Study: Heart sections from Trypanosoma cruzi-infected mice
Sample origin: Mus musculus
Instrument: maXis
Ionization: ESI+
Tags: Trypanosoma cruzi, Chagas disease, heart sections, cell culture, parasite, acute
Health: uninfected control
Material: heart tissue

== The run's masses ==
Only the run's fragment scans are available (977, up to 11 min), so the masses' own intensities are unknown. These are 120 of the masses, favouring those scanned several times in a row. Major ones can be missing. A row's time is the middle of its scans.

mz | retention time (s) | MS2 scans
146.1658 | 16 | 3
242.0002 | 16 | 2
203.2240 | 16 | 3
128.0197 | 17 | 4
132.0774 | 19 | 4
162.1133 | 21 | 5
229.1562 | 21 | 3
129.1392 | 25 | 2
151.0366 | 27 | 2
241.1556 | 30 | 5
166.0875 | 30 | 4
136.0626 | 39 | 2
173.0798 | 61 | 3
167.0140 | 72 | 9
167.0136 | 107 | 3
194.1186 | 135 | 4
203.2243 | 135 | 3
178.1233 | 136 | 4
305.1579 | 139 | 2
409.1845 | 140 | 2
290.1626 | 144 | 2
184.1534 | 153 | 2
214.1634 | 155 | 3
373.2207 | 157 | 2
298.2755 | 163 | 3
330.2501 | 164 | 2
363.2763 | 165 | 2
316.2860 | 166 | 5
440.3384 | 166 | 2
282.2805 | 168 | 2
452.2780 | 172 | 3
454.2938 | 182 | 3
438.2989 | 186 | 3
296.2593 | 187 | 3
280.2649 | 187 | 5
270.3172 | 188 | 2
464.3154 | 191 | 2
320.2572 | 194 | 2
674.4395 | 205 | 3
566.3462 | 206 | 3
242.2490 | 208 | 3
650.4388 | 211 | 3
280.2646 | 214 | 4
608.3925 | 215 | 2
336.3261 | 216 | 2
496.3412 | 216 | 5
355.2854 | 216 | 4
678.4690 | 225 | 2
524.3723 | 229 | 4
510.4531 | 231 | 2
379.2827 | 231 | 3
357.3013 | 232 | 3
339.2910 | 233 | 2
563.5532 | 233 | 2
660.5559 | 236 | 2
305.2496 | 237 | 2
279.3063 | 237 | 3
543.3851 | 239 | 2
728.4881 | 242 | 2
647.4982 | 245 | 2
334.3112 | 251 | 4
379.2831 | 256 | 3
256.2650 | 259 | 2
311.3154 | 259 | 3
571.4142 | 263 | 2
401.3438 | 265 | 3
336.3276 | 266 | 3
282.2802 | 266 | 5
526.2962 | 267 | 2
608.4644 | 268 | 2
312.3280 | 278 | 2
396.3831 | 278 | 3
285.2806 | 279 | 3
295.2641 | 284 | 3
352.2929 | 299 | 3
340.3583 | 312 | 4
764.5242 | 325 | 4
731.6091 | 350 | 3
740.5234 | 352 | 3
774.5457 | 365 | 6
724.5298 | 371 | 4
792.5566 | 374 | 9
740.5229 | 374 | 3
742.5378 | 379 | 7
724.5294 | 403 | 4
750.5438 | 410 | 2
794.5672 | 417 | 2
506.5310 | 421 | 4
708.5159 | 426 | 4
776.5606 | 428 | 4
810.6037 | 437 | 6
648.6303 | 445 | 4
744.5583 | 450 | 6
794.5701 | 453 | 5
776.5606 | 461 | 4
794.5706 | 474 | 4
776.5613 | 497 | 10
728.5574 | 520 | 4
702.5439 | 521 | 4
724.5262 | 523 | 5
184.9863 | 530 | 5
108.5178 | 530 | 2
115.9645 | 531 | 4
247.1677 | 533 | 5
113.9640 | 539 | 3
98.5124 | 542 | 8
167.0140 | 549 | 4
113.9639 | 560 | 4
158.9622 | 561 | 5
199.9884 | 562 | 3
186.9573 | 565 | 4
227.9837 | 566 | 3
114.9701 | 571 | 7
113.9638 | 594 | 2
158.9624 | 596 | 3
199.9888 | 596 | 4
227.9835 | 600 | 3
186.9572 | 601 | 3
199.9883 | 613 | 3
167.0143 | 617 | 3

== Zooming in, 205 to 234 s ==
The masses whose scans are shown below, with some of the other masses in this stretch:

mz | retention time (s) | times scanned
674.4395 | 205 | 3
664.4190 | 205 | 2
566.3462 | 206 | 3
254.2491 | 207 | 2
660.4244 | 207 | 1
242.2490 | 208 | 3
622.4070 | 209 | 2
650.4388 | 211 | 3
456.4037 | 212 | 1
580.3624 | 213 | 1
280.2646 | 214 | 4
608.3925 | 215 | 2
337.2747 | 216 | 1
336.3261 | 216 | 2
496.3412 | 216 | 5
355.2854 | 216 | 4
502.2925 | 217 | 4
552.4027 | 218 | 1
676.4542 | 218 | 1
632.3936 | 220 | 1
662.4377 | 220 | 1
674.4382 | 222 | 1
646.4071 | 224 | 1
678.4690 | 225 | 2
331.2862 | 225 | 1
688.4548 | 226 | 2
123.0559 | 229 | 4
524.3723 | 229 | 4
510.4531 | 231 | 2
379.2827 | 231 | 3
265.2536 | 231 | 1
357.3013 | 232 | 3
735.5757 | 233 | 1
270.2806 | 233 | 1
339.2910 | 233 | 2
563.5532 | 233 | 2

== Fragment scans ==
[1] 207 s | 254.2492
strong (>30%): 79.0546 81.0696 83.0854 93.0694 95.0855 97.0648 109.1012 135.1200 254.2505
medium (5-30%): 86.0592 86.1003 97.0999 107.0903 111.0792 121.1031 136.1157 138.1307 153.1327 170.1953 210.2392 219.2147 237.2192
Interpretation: Candidate ion formulas, none certain: C16H32NO+, score 0.78. Under C16H32NO+: assigned product ions: 109.1012 C8H13+, 97.0648 C6H9O+, 95.0855 C7H11+, 93.0694 C7H9+, 83.0854 C6H11+, 81.0696 C6H9+, 79.0546 C6H7+. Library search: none.

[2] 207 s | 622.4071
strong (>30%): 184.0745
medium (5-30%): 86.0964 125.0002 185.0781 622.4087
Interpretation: C31H61NO9P+; most likely C31H61NO9P as [M]+. No structure assigned. Confidence 0.96. Likely class: Glycerophospholipids.
Assigned peaks:
- 622.4087 precursor
- 86.0964 C5H12N+

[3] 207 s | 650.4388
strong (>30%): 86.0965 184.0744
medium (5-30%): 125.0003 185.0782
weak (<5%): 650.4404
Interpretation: Likely the lipid PC 25:1;O (C33H65NO9P, [M]+). Confidence 0.70.
Assigned peaks:
- 650.4404 precursor
- 86.0965 C5H12N+

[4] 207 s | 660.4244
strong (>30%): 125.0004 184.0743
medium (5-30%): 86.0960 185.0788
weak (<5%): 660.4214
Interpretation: A weak lead: PC 26:2;O2, C34H64NO10P, [M+H-H2O]+. Confidence 0.50.
Assigned peaks:
- 660.4214 precursor
- 86.0960 C5H12N+

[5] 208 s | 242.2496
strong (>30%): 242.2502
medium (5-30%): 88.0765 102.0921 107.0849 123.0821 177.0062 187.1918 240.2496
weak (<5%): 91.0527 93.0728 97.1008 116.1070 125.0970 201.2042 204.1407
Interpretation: Low-mass fragments fit 102.0921 C5H12NO+, 88.0765 C4H10NO+. Formula: undetermined. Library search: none.

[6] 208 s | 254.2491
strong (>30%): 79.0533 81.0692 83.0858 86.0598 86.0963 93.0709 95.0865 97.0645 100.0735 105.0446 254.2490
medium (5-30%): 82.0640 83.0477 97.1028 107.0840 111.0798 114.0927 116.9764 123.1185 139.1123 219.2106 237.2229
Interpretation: C16H32NO+; most likely C16H31NO as [M+H]+. No structure assigned. Confidence 0.72.
Assigned peaks:
- 254.2490 precursor
- 237.2229 C16H29O+
- 219.2106 C16H27+
- 139.1123 C9H15O+
- 111.0798 C7H11O+
- 97.0645 C6H9O+
- 95.0865 C7H11+
- 93.0709 C7H9+
- 86.0963 C5H12N+
- 86.0598 C4H8NO+
- 83.0858 C6H11+
- 81.0692 C6H9+

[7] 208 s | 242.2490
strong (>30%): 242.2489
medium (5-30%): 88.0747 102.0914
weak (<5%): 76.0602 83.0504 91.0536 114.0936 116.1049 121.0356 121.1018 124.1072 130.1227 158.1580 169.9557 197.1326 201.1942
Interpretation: Ion formula probably C15H32NO+. This scan alone may not settle the call.

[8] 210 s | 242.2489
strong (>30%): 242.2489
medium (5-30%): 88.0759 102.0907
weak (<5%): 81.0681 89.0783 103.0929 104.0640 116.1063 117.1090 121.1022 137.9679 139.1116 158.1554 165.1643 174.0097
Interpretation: C15H32NO+; most likely C15H31NO as [M+H]+. No structure assigned. Confidence 0.74.
Chance of each structure for C15H31NO [M+H]+:
- Pentadecanamide, CCCCCCCCCCCCCCC(N)=O, p=0.20
- N-tridecylacetamide, CCCCCCCCCCCCCNC(C)=O, p=0.04
- N-hexyl-7-methyloctanamide, CCCCCCNC(=O)CCCCCC(C)C, p=0.03
- something else, p=0.73
Assigned peaks:
- 242.2489 precursor
- 165.1643 C12H21+
- 121.1022 C9H13+
- 116.1063 C6H14NO+
- 102.0907 C5H12NO+
- 88.0759 C4H10NO+

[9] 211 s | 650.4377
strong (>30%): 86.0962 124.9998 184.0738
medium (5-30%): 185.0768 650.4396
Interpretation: Likely the lipid PC 25:1;O (C33H65NO9P, [M]+). Confidence 0.70.
Assigned peaks:
- 650.4396 precursor
- 86.0962 C5H12N+

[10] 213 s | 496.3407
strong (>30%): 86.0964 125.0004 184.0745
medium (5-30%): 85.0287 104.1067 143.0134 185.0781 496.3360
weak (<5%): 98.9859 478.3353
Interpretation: lysophosphatidylcholine; LPC 16:0; C24H50NO7P; [M+H]+.
Assigned peaks:
- 496.3360 precursor
- 104.1067 C5H14NO+
- 86.0964 C5H12N+
- 85.0287 C4H5O2+

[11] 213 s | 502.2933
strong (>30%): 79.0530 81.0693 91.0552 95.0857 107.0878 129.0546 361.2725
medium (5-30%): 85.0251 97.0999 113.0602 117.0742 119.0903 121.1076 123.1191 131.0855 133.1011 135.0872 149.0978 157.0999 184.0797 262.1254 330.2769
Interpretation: Level 3: LPE 20:4 | C25H44NO7P | [M+H]+. The chain is known only by its carbons and double bonds.
Assigned peaks:
- 361.2725 C23H37O3+
- 133.1011 C10H13+
- 131.0855 C10H11+
- 129.0546 C6H9O3+
- 113.0602 C6H9O2+
- 95.0857 C7H11+
- 91.0552 C7H7+
- 81.0693 C6H9+

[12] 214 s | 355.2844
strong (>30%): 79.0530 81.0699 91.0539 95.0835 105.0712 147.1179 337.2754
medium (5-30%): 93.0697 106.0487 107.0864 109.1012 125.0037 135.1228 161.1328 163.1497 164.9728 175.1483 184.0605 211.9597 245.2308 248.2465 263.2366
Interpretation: Composition C21H39O4+; not identified further. Confidence 0.99.
Assigned peaks:
- 337.2754 C21H37O3+
- 263.2366 C18H31O+
- 175.1483 C13H19+
- 161.1328 C12H17+
- 147.1179 C11H15+
- 109.1012 C8H13+
- 107.0864 C8H11+
- 93.0697 C7H9+
- 91.0539 C7H7+
- 81.0699 C6H9+

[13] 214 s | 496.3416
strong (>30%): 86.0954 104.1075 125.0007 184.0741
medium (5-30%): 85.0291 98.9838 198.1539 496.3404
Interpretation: [M+H]+ of LPC 16:0, C24H50NO7P (rule-based lipid annotation). Branching and the place of the chain on the backbone are not determined.
Assigned peaks:
- 496.3404 precursor
- 104.1075 C5H14NO+
- 98.9838 H4O4P+
- 85.0291 C4H5O2+

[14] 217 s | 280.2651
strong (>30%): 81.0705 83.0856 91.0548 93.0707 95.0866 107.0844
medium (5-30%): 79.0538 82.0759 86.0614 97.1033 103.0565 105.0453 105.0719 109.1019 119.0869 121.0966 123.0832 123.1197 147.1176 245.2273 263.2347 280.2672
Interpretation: Composition C18H34NO+; not identified further. Confidence 0.99.
Assigned peaks:
- 280.2672 precursor
- 245.2273 C18H29+
- 147.1176 C11H15+
- 109.1019 C8H13+
- 95.0866 C7H11+
- 93.0707 C7H9+
- 91.0548 C7H7+
- 83.0856 C6H11+
- 81.0705 C6H9+
- 79.0538 C6H7+

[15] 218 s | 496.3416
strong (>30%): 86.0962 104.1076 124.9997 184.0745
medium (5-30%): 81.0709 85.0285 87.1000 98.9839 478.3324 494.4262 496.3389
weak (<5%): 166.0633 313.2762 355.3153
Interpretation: [M+H]+ of LPC 16:0, C24H50NO7P (rule-based lipid annotation).
Assigned peaks:
- 496.3389 precursor
- 478.3324 C24H49NO6P+
- 166.0633 C5H13NO3P+
- 104.1076 C5H14NO+
- 98.9839 H4O4P+
- 86.0962 C5H12N+
- 85.0285 C4H5O2+
- 81.0709 C6H9+

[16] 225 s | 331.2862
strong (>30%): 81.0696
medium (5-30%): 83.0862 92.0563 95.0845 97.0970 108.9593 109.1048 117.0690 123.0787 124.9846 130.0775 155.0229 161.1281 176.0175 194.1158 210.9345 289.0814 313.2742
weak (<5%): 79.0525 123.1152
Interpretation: Ion formula probably C19H39O4+.

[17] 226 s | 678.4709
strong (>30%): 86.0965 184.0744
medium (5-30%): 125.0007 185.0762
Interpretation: Composition C35H69NO9P+; not identified further. Confidence 0.98. Likely class: Glycerophospholipids.
Assigned peaks:
- 86.0965 C5H12N+

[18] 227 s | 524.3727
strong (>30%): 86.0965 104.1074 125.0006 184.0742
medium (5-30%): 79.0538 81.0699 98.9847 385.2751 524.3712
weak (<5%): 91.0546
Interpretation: [M+H]+ of LPC 18:0, C26H54NO7P (rule-based lipid annotation).
Assigned peaks:
- 524.3712 precursor
- 104.1074 C5H14NO+
- 98.9847 H4O4P+
- 91.0546 C7H7+
- 86.0965 C5H12N+
- 81.0699 C6H9+
- 79.0538 C6H7+

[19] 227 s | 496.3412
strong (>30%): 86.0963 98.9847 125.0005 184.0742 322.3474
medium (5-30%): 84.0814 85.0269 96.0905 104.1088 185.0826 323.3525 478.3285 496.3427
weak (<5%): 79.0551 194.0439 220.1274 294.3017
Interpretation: Composition C24H51NO7P+; not identified further. Confidence 1.00. Likely class: Glycerophospholipids.
Assigned peaks:
- 496.3427 precursor
- 478.3285 C24H49NO6P+
- 322.3474 C22H44N+
- 98.9847 H4O4P+
- 86.0963 C5H12N+
- 84.0814 C5H10N+
- 79.0551 C6H7+

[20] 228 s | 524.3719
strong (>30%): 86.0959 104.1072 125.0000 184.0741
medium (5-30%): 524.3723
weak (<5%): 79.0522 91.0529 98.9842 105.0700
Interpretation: Lipid: LPC 18:0 (C26H54NO7P, [M+H]+). Branching and the place of the chain on the backbone are not determined.
Assigned peaks:
- 524.3723 precursor
- 105.0700 C8H9+
- 104.1072 C5H14NO+
- 98.9842 H4O4P+
- 86.0959 C5H12N+

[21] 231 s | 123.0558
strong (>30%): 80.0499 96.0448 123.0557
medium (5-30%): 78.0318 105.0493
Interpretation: [M+H]+ of C6H6N2O, probably Nicotinamide, NC(=O)c1cccnc1. Confidence 0.90. Likely class: Pyridines and derivatives.
Chance of each structure for C6H6N2O [M+H]+:
- Nicotinamide, NC(=O)c1cccnc1, p=0.90
- something else, p=0.10
Assigned peaks:
- 123.0557 precursor
- 96.0448 C5H6NO+
- 80.0499 C5H6N+

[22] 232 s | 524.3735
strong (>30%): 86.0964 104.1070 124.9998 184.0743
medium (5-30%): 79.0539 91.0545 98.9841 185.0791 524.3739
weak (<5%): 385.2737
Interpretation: [M+H]+ of LPC 18:0, C26H54NO7P (rule-based lipid annotation).
Assigned peaks:
- 524.3739 precursor
- 385.2737 C18H42O6P+
- 104.1070 C5H14NO+
- 98.9841 H4O4P+
- 91.0545 C7H7+
- 86.0964 C5H12N+
- 79.0539 C6H7+

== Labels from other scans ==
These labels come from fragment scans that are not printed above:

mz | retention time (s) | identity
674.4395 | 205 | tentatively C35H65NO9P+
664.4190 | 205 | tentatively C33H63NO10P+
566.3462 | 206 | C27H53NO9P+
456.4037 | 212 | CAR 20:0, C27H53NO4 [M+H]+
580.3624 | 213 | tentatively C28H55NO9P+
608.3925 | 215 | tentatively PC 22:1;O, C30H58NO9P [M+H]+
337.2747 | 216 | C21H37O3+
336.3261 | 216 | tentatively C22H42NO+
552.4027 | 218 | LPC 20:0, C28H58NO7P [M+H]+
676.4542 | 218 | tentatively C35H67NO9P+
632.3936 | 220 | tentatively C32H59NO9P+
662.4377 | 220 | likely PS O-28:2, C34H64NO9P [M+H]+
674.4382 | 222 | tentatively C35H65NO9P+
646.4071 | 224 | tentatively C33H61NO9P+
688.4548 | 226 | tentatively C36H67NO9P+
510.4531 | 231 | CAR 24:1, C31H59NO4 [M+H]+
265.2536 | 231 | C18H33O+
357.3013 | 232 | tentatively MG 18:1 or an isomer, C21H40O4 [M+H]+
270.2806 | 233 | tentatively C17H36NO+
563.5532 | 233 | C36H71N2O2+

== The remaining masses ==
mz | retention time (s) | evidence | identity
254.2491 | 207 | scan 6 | probably C16H31NO [M+H]+
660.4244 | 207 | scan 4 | tentatively PC 26:2;O2, C34H64NO10P [M+H-H2O]+
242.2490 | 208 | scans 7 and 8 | probably C15H31NO [M+H]+
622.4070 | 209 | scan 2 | probably C31H61NO9P [M]+
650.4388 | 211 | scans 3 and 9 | likely PC 25:1;O, C33H65NO9P [M]+
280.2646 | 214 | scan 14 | C18H34NO+
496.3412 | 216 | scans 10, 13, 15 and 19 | LPC 16:0, C24H50NO7P [M+H]+
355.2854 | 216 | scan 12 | C21H39O4+
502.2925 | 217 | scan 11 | LPE 20:4, C25H44NO7P [M+H]+
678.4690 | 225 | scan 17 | C35H69NO9P+
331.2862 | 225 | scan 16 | tentatively C19H39O4+
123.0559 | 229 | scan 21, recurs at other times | likely Nicotinamide, C6H6N2O [M+H]+ (perhaps background, or a peak's tail)
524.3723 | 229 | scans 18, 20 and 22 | LPC 18:0, C26H54NO7P [M+H]+
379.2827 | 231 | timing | probably [M+Na]+ of the molecule that gives 357.3013 (tentatively MG 18:1 or an isomer)
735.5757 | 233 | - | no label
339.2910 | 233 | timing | probably [M+H-H2O]+ of the molecule that gives 357.3013 (tentatively MG 18:1 or an isomer)

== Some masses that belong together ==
- At 232 s, 3 masses probably come from one molecule, tentatively MG 18:1 or an isomer (C21H40O4): 357.3013 [M+H]+, 379.2827 [M+Na]+ and 339.2910 [M+H-H2O]+.